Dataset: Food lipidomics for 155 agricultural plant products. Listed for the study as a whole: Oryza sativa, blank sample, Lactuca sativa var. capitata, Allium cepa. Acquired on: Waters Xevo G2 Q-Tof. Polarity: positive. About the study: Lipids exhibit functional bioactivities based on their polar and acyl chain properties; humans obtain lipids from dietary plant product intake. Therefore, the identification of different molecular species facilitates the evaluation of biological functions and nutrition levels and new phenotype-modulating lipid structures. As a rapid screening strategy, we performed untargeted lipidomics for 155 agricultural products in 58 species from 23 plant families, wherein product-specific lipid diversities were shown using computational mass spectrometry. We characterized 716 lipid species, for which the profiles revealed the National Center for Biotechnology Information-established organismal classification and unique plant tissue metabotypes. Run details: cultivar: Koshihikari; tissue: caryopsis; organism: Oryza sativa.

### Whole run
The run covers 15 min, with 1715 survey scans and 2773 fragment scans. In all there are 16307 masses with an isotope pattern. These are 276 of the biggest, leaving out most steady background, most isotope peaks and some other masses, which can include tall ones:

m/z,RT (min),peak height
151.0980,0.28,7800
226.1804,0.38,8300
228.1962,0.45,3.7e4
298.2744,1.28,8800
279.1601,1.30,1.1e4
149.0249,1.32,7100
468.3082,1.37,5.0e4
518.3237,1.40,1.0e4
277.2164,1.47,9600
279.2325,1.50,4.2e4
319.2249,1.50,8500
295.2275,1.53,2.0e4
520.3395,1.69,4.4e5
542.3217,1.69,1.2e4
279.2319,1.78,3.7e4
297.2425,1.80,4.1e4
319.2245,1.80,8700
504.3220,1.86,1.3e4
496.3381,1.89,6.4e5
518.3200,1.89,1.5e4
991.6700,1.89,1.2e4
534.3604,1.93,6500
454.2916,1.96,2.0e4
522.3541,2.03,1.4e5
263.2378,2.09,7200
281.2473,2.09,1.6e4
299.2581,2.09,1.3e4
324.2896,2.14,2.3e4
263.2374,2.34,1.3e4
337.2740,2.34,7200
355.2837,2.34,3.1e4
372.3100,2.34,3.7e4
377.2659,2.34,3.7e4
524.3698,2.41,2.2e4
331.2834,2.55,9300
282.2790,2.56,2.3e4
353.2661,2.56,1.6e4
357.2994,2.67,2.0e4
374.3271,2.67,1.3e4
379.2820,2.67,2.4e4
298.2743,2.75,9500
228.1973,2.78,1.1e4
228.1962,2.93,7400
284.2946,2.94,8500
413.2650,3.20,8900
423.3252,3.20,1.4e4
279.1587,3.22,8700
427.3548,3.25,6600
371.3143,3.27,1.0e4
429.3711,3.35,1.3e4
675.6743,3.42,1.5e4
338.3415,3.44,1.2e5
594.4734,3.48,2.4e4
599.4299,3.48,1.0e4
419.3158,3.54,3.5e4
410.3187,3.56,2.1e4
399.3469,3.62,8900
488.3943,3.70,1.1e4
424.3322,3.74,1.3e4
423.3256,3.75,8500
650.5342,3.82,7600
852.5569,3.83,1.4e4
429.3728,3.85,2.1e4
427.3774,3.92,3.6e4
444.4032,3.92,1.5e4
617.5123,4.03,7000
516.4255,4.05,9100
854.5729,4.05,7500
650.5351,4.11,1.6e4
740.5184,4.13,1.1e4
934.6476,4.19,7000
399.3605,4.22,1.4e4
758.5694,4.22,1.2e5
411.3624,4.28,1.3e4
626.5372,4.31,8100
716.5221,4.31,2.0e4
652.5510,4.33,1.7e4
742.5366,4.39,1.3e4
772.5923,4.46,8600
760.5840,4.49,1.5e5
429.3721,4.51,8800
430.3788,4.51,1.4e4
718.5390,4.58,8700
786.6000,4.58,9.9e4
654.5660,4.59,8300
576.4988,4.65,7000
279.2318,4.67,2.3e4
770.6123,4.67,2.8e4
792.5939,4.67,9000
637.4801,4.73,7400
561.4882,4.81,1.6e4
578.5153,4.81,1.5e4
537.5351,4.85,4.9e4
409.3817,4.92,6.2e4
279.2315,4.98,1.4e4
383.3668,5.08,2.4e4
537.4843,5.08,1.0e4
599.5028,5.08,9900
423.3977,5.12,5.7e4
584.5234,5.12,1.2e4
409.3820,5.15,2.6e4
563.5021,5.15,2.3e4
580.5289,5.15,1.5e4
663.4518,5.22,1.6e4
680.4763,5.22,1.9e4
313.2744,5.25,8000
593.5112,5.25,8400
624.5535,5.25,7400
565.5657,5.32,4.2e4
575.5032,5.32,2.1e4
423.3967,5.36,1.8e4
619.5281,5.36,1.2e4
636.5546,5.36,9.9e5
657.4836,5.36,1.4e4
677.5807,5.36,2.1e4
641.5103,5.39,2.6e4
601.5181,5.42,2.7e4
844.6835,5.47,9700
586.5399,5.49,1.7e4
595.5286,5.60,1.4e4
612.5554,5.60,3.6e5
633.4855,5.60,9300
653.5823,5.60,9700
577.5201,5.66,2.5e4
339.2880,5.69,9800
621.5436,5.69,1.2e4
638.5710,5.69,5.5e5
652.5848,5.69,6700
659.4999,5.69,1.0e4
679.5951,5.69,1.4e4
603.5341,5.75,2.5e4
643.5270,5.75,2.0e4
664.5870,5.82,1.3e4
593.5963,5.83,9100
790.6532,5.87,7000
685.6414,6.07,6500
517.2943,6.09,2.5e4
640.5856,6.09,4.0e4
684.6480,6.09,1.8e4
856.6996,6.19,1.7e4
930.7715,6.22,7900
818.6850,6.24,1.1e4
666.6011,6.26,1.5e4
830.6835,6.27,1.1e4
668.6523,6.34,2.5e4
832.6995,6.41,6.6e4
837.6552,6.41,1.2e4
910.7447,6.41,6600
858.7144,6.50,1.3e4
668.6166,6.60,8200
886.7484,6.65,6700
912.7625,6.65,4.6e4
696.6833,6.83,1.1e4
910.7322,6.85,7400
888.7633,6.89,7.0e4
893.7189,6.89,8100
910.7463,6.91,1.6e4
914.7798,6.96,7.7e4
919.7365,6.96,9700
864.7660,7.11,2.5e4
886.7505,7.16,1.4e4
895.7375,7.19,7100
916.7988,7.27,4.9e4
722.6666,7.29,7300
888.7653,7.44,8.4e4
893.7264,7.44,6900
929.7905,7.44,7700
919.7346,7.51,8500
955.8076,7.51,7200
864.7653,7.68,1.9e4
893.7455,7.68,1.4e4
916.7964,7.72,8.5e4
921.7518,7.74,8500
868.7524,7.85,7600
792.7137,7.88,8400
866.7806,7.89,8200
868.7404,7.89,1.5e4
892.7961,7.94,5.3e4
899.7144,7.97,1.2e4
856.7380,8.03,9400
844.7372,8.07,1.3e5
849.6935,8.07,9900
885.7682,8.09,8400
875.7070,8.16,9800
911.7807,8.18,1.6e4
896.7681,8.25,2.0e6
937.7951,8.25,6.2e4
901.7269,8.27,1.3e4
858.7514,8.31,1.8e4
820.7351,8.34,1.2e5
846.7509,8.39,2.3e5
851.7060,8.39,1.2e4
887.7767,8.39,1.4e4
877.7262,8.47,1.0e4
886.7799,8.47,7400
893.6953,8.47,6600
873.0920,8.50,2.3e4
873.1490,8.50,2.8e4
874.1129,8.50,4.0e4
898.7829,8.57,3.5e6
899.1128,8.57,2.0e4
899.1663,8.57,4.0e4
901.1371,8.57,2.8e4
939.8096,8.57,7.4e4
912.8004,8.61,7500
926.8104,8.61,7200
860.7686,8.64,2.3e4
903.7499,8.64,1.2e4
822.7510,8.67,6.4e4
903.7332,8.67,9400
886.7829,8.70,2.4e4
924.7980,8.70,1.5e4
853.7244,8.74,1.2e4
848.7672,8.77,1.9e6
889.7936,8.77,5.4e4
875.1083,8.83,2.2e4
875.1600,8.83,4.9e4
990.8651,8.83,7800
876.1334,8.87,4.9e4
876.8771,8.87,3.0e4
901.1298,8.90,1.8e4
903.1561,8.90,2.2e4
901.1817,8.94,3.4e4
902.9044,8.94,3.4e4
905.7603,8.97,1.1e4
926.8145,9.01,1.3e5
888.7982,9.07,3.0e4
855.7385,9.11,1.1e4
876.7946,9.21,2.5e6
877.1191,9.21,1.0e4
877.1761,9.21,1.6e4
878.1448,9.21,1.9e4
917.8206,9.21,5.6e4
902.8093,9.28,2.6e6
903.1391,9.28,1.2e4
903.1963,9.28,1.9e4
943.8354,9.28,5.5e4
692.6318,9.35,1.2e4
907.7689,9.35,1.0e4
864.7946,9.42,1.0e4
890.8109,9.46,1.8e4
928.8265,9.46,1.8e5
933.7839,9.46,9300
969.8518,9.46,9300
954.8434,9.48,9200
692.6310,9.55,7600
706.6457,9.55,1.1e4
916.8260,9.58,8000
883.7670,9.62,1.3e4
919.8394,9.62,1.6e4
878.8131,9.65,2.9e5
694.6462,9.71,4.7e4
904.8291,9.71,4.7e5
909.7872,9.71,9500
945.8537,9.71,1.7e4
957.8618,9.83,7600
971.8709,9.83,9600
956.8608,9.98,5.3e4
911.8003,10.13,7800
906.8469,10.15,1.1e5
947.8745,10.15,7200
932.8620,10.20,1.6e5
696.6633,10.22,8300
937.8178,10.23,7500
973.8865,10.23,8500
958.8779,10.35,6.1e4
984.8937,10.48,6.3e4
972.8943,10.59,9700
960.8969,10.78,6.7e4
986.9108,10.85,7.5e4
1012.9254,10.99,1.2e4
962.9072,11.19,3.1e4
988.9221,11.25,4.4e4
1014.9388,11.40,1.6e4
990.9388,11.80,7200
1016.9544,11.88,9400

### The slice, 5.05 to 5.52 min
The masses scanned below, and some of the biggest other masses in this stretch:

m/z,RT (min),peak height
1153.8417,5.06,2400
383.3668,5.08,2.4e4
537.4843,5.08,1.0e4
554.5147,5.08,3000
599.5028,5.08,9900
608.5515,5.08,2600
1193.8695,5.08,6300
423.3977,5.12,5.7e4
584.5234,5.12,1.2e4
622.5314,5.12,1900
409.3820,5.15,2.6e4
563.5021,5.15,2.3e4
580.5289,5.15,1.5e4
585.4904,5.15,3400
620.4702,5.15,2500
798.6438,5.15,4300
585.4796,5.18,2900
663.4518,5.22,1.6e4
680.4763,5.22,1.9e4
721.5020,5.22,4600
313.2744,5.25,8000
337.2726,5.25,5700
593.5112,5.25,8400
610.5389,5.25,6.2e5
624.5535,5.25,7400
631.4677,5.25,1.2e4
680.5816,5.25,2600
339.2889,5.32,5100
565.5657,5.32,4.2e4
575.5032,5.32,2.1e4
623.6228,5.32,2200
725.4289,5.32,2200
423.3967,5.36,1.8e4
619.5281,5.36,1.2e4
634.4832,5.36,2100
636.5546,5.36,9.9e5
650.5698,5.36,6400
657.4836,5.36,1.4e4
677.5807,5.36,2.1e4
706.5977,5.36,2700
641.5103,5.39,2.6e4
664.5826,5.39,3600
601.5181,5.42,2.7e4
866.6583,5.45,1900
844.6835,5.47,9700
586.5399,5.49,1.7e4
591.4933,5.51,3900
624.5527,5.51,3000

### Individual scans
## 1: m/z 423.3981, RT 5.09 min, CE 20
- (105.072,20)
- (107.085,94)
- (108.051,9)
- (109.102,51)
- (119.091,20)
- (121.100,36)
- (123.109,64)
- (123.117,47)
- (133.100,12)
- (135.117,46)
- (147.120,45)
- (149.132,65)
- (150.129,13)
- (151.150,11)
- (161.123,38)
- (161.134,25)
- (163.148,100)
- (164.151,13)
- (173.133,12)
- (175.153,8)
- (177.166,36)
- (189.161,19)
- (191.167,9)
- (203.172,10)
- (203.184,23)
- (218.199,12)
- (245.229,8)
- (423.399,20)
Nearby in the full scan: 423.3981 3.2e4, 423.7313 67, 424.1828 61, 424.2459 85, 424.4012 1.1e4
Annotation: Tentative composition C31H51+. This scan alone may not settle the call. (p = 0.79).
Peak formulas, by exact mass: 107.085: C8H11+; 109.102: C8H13+; 121.100: C9H13+; 123.117: C9H15+; 133.100: C10H13+; 135.117: C10H15+; 149.132: C11H17+; 163.148: C12H19+; 173.133: C13H17+; 423.399: precursor

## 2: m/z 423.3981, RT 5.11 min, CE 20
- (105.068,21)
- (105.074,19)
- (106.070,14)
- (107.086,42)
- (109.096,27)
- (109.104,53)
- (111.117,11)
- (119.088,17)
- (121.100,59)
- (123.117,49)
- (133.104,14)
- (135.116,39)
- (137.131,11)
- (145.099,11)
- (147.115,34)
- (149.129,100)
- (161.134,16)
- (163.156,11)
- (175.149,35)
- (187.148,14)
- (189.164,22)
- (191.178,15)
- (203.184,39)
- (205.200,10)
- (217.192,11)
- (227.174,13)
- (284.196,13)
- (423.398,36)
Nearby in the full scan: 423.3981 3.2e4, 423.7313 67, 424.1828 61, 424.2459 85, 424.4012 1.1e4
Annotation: Tentative composition C31H51+. This scan alone may not settle the call. Much of the strong signal is not assigned to this ion.

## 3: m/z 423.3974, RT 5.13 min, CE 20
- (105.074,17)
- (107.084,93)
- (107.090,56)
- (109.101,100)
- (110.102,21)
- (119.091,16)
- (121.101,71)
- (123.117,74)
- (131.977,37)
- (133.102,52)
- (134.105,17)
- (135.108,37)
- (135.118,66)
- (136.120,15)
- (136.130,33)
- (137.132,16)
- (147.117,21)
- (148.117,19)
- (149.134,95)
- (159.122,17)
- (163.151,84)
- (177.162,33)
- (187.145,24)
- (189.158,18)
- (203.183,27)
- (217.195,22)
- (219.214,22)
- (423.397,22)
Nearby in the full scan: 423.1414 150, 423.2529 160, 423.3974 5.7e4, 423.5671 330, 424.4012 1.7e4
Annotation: Tentative composition C31H51+. This scan alone may not settle the call. Much of the strong signal is not assigned to this ion.

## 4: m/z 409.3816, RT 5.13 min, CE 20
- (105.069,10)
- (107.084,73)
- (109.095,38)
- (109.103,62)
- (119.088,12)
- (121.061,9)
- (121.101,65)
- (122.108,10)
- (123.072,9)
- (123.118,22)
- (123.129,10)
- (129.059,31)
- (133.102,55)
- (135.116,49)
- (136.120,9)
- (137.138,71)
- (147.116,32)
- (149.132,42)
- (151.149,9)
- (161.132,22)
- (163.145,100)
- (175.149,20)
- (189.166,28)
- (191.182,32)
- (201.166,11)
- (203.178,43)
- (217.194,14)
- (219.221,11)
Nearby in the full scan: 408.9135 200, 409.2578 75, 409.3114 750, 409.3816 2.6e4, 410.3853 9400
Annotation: Ion formula C30H49+; adduct and structure open. May be an in-source fragment. Much of the strong signal is not assigned to this ion.

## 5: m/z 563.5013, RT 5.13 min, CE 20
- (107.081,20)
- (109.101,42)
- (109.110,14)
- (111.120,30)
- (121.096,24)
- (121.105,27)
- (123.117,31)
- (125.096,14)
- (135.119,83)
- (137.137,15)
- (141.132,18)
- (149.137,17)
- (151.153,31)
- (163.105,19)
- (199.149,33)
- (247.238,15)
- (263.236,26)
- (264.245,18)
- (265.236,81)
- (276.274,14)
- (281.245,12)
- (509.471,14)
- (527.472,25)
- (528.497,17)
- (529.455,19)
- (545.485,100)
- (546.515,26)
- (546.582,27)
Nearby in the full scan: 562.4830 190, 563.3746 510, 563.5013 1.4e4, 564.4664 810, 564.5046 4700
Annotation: Tentative composition C36H67O4+. Much of the strong signal is not assigned to this ion.

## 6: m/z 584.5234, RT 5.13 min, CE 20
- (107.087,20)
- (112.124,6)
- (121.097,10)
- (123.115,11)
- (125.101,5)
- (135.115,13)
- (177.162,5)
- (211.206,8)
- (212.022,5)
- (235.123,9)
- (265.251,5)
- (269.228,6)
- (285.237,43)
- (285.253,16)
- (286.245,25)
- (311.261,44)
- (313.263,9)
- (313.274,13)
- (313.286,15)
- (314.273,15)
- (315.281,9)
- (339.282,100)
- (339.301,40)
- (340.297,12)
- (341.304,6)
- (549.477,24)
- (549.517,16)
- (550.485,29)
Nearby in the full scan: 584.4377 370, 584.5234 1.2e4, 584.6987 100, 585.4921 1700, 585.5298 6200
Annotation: Tentative composition C35H70NO5+. Much of the strong signal is not assigned to this ion.

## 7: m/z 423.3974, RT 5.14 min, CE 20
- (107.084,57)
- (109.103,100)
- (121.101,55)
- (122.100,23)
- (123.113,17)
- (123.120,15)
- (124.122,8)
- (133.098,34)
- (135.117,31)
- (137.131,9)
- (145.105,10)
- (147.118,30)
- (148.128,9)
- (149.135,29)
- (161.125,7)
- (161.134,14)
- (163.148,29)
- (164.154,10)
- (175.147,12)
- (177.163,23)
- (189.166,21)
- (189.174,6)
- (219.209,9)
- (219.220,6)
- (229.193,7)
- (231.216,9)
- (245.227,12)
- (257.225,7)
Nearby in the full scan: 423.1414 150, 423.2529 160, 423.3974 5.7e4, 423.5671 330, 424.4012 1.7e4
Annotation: Tentative composition C31H51+. This scan alone may not settle the call. Much of the strong signal is not assigned to this ion.

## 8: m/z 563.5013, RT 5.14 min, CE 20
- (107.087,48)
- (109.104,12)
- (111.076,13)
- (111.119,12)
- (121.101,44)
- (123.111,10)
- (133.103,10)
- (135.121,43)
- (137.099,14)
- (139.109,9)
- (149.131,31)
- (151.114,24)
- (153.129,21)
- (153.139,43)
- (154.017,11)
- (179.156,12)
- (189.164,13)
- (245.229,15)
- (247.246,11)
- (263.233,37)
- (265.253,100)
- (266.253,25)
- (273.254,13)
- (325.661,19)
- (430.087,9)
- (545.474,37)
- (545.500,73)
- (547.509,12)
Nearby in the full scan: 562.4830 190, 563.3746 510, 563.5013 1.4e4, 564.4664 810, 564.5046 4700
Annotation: Tentative composition C36H67O4+. Much of the strong signal is not assigned to this ion.

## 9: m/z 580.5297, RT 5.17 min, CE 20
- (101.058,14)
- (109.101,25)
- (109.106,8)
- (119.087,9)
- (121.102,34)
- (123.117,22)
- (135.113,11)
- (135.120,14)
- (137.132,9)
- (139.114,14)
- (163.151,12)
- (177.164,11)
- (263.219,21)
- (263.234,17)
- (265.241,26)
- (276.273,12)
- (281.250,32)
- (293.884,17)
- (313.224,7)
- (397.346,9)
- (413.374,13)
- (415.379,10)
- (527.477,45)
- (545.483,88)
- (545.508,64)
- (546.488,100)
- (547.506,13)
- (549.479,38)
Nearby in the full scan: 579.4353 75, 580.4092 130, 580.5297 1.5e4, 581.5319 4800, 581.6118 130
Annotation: Tentative composition C36H70NO4+.

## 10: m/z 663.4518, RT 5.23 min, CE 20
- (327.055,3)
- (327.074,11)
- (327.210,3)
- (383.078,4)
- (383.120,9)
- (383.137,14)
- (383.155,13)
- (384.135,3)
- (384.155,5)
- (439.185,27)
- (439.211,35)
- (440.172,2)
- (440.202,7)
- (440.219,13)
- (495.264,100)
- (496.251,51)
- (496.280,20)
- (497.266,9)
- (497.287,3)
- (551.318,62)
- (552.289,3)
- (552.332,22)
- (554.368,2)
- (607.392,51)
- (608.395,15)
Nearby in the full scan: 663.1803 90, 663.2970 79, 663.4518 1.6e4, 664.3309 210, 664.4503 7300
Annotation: Ion formula C42H64O4P+; adduct and structure open. This scan alone may not settle the call. Much of the strong signal is not assigned to this ion.

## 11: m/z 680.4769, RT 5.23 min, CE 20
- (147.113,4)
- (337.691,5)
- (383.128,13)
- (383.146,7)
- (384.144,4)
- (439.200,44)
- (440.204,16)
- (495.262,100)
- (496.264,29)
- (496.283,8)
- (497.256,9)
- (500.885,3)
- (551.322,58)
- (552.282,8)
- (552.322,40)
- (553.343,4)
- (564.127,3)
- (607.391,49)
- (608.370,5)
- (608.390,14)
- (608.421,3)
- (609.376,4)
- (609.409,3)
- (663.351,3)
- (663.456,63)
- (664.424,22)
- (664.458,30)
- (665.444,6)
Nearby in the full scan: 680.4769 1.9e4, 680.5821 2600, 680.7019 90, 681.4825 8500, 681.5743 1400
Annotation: Tentative composition C42H67NO4P+. (p = 0.75). Class: Organic phosphoric acids and derivatives.
Peak formulas, by exact mass: 439.200: C26H32O4P+; 495.262: C30H40O4P+; 552.322: C33H47NO4P+; 607.391: C38H56O4P+ loss of C4H11N; 608.390: C37H55NO4P+ loss of C5H12; 663.456: C42H64O4P+ loss of NH3

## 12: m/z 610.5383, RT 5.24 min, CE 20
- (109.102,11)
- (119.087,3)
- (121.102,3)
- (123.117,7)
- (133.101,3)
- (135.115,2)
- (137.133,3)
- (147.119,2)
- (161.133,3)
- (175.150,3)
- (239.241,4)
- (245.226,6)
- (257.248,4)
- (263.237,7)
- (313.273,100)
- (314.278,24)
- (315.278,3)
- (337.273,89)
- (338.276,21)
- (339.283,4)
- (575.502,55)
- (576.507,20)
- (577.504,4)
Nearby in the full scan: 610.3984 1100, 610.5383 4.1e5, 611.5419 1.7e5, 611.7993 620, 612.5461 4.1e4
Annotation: The fragments point to diacylglycerol: DG 16:0_18:2, C37H68O5, [M+NH4]+. Chain lengths come from the fragments; sn-positions and double-bond positions are open.
Peak formulas, by exact mass: 109.102: C8H13+; 123.117: C9H15+; 245.226: C18H29+; 257.248: C16H33O2+; 263.237: C18H31O+; 313.273: C19H37O3+; 337.273: C21H37O3+; 575.502: C37H67O4+ loss of H2O + NH3

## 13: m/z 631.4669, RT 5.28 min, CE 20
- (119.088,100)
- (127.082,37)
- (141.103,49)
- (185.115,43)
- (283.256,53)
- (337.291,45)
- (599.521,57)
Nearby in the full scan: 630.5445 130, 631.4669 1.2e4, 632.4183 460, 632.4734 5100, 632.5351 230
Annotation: Elutes with scan 12, and together they fit one molecule, C37H68O5, as [M+NH4]+ there and [M+K]+ here. So this ion is probably C37H68KO5+.

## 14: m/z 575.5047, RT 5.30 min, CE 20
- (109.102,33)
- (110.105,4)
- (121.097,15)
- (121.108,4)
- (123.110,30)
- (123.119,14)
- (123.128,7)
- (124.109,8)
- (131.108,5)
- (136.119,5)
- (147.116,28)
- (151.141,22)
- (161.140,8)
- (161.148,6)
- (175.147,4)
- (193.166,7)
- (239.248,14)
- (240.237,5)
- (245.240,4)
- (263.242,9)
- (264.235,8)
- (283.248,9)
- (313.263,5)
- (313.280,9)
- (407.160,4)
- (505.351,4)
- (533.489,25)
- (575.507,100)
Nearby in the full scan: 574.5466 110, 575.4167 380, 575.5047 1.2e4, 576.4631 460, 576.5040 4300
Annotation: Tentative composition C37H67O4+. This scan alone may not settle the call.

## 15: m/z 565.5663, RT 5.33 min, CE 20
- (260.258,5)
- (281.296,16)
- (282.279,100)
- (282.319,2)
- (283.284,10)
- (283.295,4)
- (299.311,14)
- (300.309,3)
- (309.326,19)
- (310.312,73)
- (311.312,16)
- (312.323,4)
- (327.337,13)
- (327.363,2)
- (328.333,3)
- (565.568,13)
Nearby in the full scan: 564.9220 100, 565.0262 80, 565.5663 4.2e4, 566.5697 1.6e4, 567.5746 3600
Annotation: [M+H]+ of C36H72N2O2; probably N-[2-(hexadecanoylamino)ethyl]octadecanamide, CCCCCCCCCCCCCCCCCC(=O)NCCNC(=O)CCCCCCCCCCCCCCC or a near isomer. (p = 0.73). Class: Fatty Acyls.
Peak formulas, by exact mass: 260.258: C15H34NO2+; 281.296: C18H37N2+; 282.279: C18H36NO+; 309.326: C20H41N2+; 310.312: C20H40NO+; 327.337: C20H43N2O+; 565.568: precursor

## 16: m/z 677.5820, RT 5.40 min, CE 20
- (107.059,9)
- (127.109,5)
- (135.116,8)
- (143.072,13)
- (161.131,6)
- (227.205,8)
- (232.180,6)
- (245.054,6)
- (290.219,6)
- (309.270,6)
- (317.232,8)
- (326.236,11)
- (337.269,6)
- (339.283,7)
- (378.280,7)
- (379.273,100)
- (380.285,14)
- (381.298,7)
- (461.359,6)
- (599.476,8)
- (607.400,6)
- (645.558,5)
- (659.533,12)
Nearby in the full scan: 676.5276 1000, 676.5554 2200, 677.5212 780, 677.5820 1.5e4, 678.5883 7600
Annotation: Ion formula C41H77N2O5+; adduct and structure open. Another ion of the same compound would help confirm this. (p = 0.95).
Peak formulas, by exact mass: 107.059: C6H7N2+; 135.116: C10H15+; 317.232: C17H33O5+; 337.269: C16H37N2O5+; 381.298: C23H41O4+; 461.359: C29H49O4+; 645.558: C40H73N2O4+ loss of CH4O

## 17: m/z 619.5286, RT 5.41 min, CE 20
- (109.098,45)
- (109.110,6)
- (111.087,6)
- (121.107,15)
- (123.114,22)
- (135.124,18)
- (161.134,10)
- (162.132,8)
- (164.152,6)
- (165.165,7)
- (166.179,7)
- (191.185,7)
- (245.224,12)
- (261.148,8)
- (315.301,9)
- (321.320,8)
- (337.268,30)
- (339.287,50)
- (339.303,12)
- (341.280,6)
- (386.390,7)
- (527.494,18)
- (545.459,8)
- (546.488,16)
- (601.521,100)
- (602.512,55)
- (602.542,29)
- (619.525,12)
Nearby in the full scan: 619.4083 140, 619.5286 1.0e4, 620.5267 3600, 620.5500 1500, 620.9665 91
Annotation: Ion formula C39H71O5+; adduct and structure open. Much of the strong signal is not assigned to this ion.

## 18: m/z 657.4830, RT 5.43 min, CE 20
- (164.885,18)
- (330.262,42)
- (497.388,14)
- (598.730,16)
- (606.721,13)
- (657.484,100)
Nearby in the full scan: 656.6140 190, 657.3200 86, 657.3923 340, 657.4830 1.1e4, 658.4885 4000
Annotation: Elutes with scan 17, and the two masses fit one molecule, C39H70O5, as [M+H]+ there and [M+K]+ here. The ion is then C39H70KO5+.

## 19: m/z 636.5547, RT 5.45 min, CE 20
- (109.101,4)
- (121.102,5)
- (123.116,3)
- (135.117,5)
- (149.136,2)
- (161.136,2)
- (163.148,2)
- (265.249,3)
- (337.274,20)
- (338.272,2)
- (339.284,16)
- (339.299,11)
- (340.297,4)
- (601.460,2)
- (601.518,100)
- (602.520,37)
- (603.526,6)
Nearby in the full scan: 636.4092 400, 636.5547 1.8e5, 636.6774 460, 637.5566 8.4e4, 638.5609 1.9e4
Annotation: Appears at about the same time as scan 17, and together they fit one molecule, C39H70O5, as [M+H]+ there and [M+NH4]+ here. The ion is then C39H74NO5+.
Peak formulas, by exact mass: 109.101: C8H13+; 121.102: C9H13+; 135.117: C10H15+; 337.274: C21H37O3+; 601.518: C39H69O4+ loss of H2O + NH3

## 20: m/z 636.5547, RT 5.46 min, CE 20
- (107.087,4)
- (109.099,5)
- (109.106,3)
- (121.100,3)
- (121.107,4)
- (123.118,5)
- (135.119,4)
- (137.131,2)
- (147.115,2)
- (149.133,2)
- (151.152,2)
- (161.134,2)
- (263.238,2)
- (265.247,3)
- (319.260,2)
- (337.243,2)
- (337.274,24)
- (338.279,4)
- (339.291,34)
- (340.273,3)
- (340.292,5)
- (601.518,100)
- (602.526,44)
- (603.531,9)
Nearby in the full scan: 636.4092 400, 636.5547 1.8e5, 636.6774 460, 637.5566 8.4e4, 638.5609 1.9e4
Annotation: Comes out with scan 17, and together they fit one molecule, C39H70O5, as [M+H]+ there and [M+NH4]+ here. Level 3: DG 18:1_18:2 | C39H70O5 | [M+NH4]+. Chain lengths come from the fragments; sn-positions and double-bond positions are open.
Peak formulas, by exact mass: 123.118: C9H15+; 337.274: C21H37O3+; 339.291: C21H39O3+; 601.518: C39H69O4+ loss of H2O + NH3

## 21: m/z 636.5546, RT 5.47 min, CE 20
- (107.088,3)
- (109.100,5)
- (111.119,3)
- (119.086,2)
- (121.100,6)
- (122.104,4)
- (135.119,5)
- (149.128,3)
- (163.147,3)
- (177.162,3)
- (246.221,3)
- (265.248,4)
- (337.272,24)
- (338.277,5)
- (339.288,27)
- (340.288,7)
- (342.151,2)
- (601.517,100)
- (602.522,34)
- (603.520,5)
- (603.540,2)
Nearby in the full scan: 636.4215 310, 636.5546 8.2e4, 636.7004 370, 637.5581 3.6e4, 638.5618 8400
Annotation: Elutes with scan 17, and the two masses fit one molecule, C39H70O5, as [M+H]+ there and [M+NH4]+ here. diacylglycerol; DG 18:1_18:2; C39H70O5; [M+NH4]+. Chain lengths come from the fragments; sn-positions and double-bond positions are open.
Peak formulas, by exact mass: 109.100: C8H13+; 121.100: C9H13+; 337.272: C21H37O3+; 339.288: C21H39O3+; 601.517: C39H69O4+ loss of H2O + NH3

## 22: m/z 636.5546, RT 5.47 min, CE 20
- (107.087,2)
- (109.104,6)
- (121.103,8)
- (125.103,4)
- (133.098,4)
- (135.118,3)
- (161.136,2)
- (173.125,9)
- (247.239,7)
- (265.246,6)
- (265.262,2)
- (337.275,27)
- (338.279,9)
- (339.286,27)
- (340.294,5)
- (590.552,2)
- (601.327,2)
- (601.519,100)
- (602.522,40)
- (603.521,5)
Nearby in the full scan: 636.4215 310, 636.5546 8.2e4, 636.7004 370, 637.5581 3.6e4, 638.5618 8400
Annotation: Elutes with scan 17, and the two masses fit one molecule, C39H70O5, as [M+H]+ there and [M+NH4]+ here. Lipid: DG 18:1_18:2 (C39H70O5, [M+NH4]+).
Peak formulas, by exact mass: 337.275: C21H37O3+; 601.519: C39H69O4+ loss of H2O + NH3

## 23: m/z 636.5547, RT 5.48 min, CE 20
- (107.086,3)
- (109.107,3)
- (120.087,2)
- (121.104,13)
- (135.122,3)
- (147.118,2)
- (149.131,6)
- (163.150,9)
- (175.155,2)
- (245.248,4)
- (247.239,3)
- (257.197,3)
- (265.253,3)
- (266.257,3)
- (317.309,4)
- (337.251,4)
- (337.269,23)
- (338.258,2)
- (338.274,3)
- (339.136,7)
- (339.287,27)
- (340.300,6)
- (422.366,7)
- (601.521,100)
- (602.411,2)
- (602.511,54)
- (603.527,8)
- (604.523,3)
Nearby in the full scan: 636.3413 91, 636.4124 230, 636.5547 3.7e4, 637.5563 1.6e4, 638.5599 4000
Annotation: Comes out with scan 17, and together they fit one molecule, C39H70O5, as [M+H]+ there and [M+NH4]+ here. The ion is then C39H74NO5+.
Peak formulas, by exact mass: 339.287: C21H39O3+; 340.300: C24H38N+; 422.366: C26H48NO3+; 601.521: C39H69O4+ loss of H2O + NH3; 602.511: C38H68NO4+

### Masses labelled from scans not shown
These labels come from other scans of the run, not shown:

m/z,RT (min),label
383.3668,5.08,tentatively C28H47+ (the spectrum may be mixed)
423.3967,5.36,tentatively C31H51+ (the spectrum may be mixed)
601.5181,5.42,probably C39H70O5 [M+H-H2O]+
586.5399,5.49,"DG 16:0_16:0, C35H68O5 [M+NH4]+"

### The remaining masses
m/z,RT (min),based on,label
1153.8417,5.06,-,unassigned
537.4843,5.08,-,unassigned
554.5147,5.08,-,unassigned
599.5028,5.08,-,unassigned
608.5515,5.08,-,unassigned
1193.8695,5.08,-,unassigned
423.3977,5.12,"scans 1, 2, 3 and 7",tentatively C31H51+
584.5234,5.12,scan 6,tentatively C35H70NO5+ (the spectrum may be mixed)
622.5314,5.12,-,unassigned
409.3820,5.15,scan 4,probably C30H49+ (the spectrum may be mixed)
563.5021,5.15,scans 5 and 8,tentatively C36H67O4+ (the spectrum may be mixed)
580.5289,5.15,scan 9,tentatively C36H70NO4+
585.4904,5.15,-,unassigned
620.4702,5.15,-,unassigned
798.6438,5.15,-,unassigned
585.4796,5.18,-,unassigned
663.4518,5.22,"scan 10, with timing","C42H64O4P+, probably an in-source fragment of the molecule that gives 680.4763 (tentatively C42H67NO4P+)"
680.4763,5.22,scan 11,tentatively C42H67NO4P+
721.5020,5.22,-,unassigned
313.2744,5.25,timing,probably an in-source fragment of the molecule that gives 610.5389 (DG 16:0_18:2)
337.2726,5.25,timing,probably an in-source fragment of the molecule that gives 610.5389 (DG 16:0_18:2)
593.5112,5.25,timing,probably [M+H]+ of the molecule that gives 610.5389 (DG 16:0_18:2)
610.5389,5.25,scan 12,"DG 16:0_18:2, C37H68O5 [M+NH4]+"
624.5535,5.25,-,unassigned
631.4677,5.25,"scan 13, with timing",probably [M+K]+ of the molecule that gives 610.5389 (DG 16:0_18:2)
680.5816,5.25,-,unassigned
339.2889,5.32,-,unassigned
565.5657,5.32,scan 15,"likely N-[2-(hexadecanoylamino)ethyl]octadecanamide or an isomer, C36H72N2O2 [M+H]+, usually a lab contaminant"
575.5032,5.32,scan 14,tentatively C37H67O4+
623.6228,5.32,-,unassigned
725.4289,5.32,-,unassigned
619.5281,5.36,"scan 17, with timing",probably [M+H]+ of the molecule that gives 636.5546 (DG 18:1_18:2)
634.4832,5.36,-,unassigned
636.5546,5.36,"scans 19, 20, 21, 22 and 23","DG 18:1_18:2, C39H70O5 [M+NH4]+"
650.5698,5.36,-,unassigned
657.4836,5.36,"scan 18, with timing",probably [M+K]+ of the molecule that gives 636.5546 (DG 18:1_18:2)
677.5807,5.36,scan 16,probably C41H77N2O5+
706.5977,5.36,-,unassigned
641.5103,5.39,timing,probably [M+Na]+ of the molecule that gives 636.5546 (DG 18:1_18:2)
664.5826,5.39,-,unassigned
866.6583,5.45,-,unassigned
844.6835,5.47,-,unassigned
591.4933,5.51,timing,probably [M+Na]+ of the molecule that gives 586.5399 (DG 16:0_16:0)
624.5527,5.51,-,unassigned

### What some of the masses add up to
- At 5.25 min, 5 masses probably come from one molecule, DG 16:0_18:2 (C37H68O5): 610.5389 [M+NH4]+, 593.5112 [M+H]+, 631.4677 [M+K]+, 313.2744 fragment and 337.2726 fragment.
- At 5.36 min, 4 masses probably come from one molecule, DG 18:1_18:2 (C39H70O5): 636.5546 [M+NH4]+, 619.5281 [M+H]+, 641.5103 [M+Na]+ and 657.4836 [M+K]+.
- At 5.49 min, 2 masses probably come from one molecule, DG 16:0_16:0 (C35H68O5): 586.5399 [M+NH4]+ and 591.4933 [M+Na]+.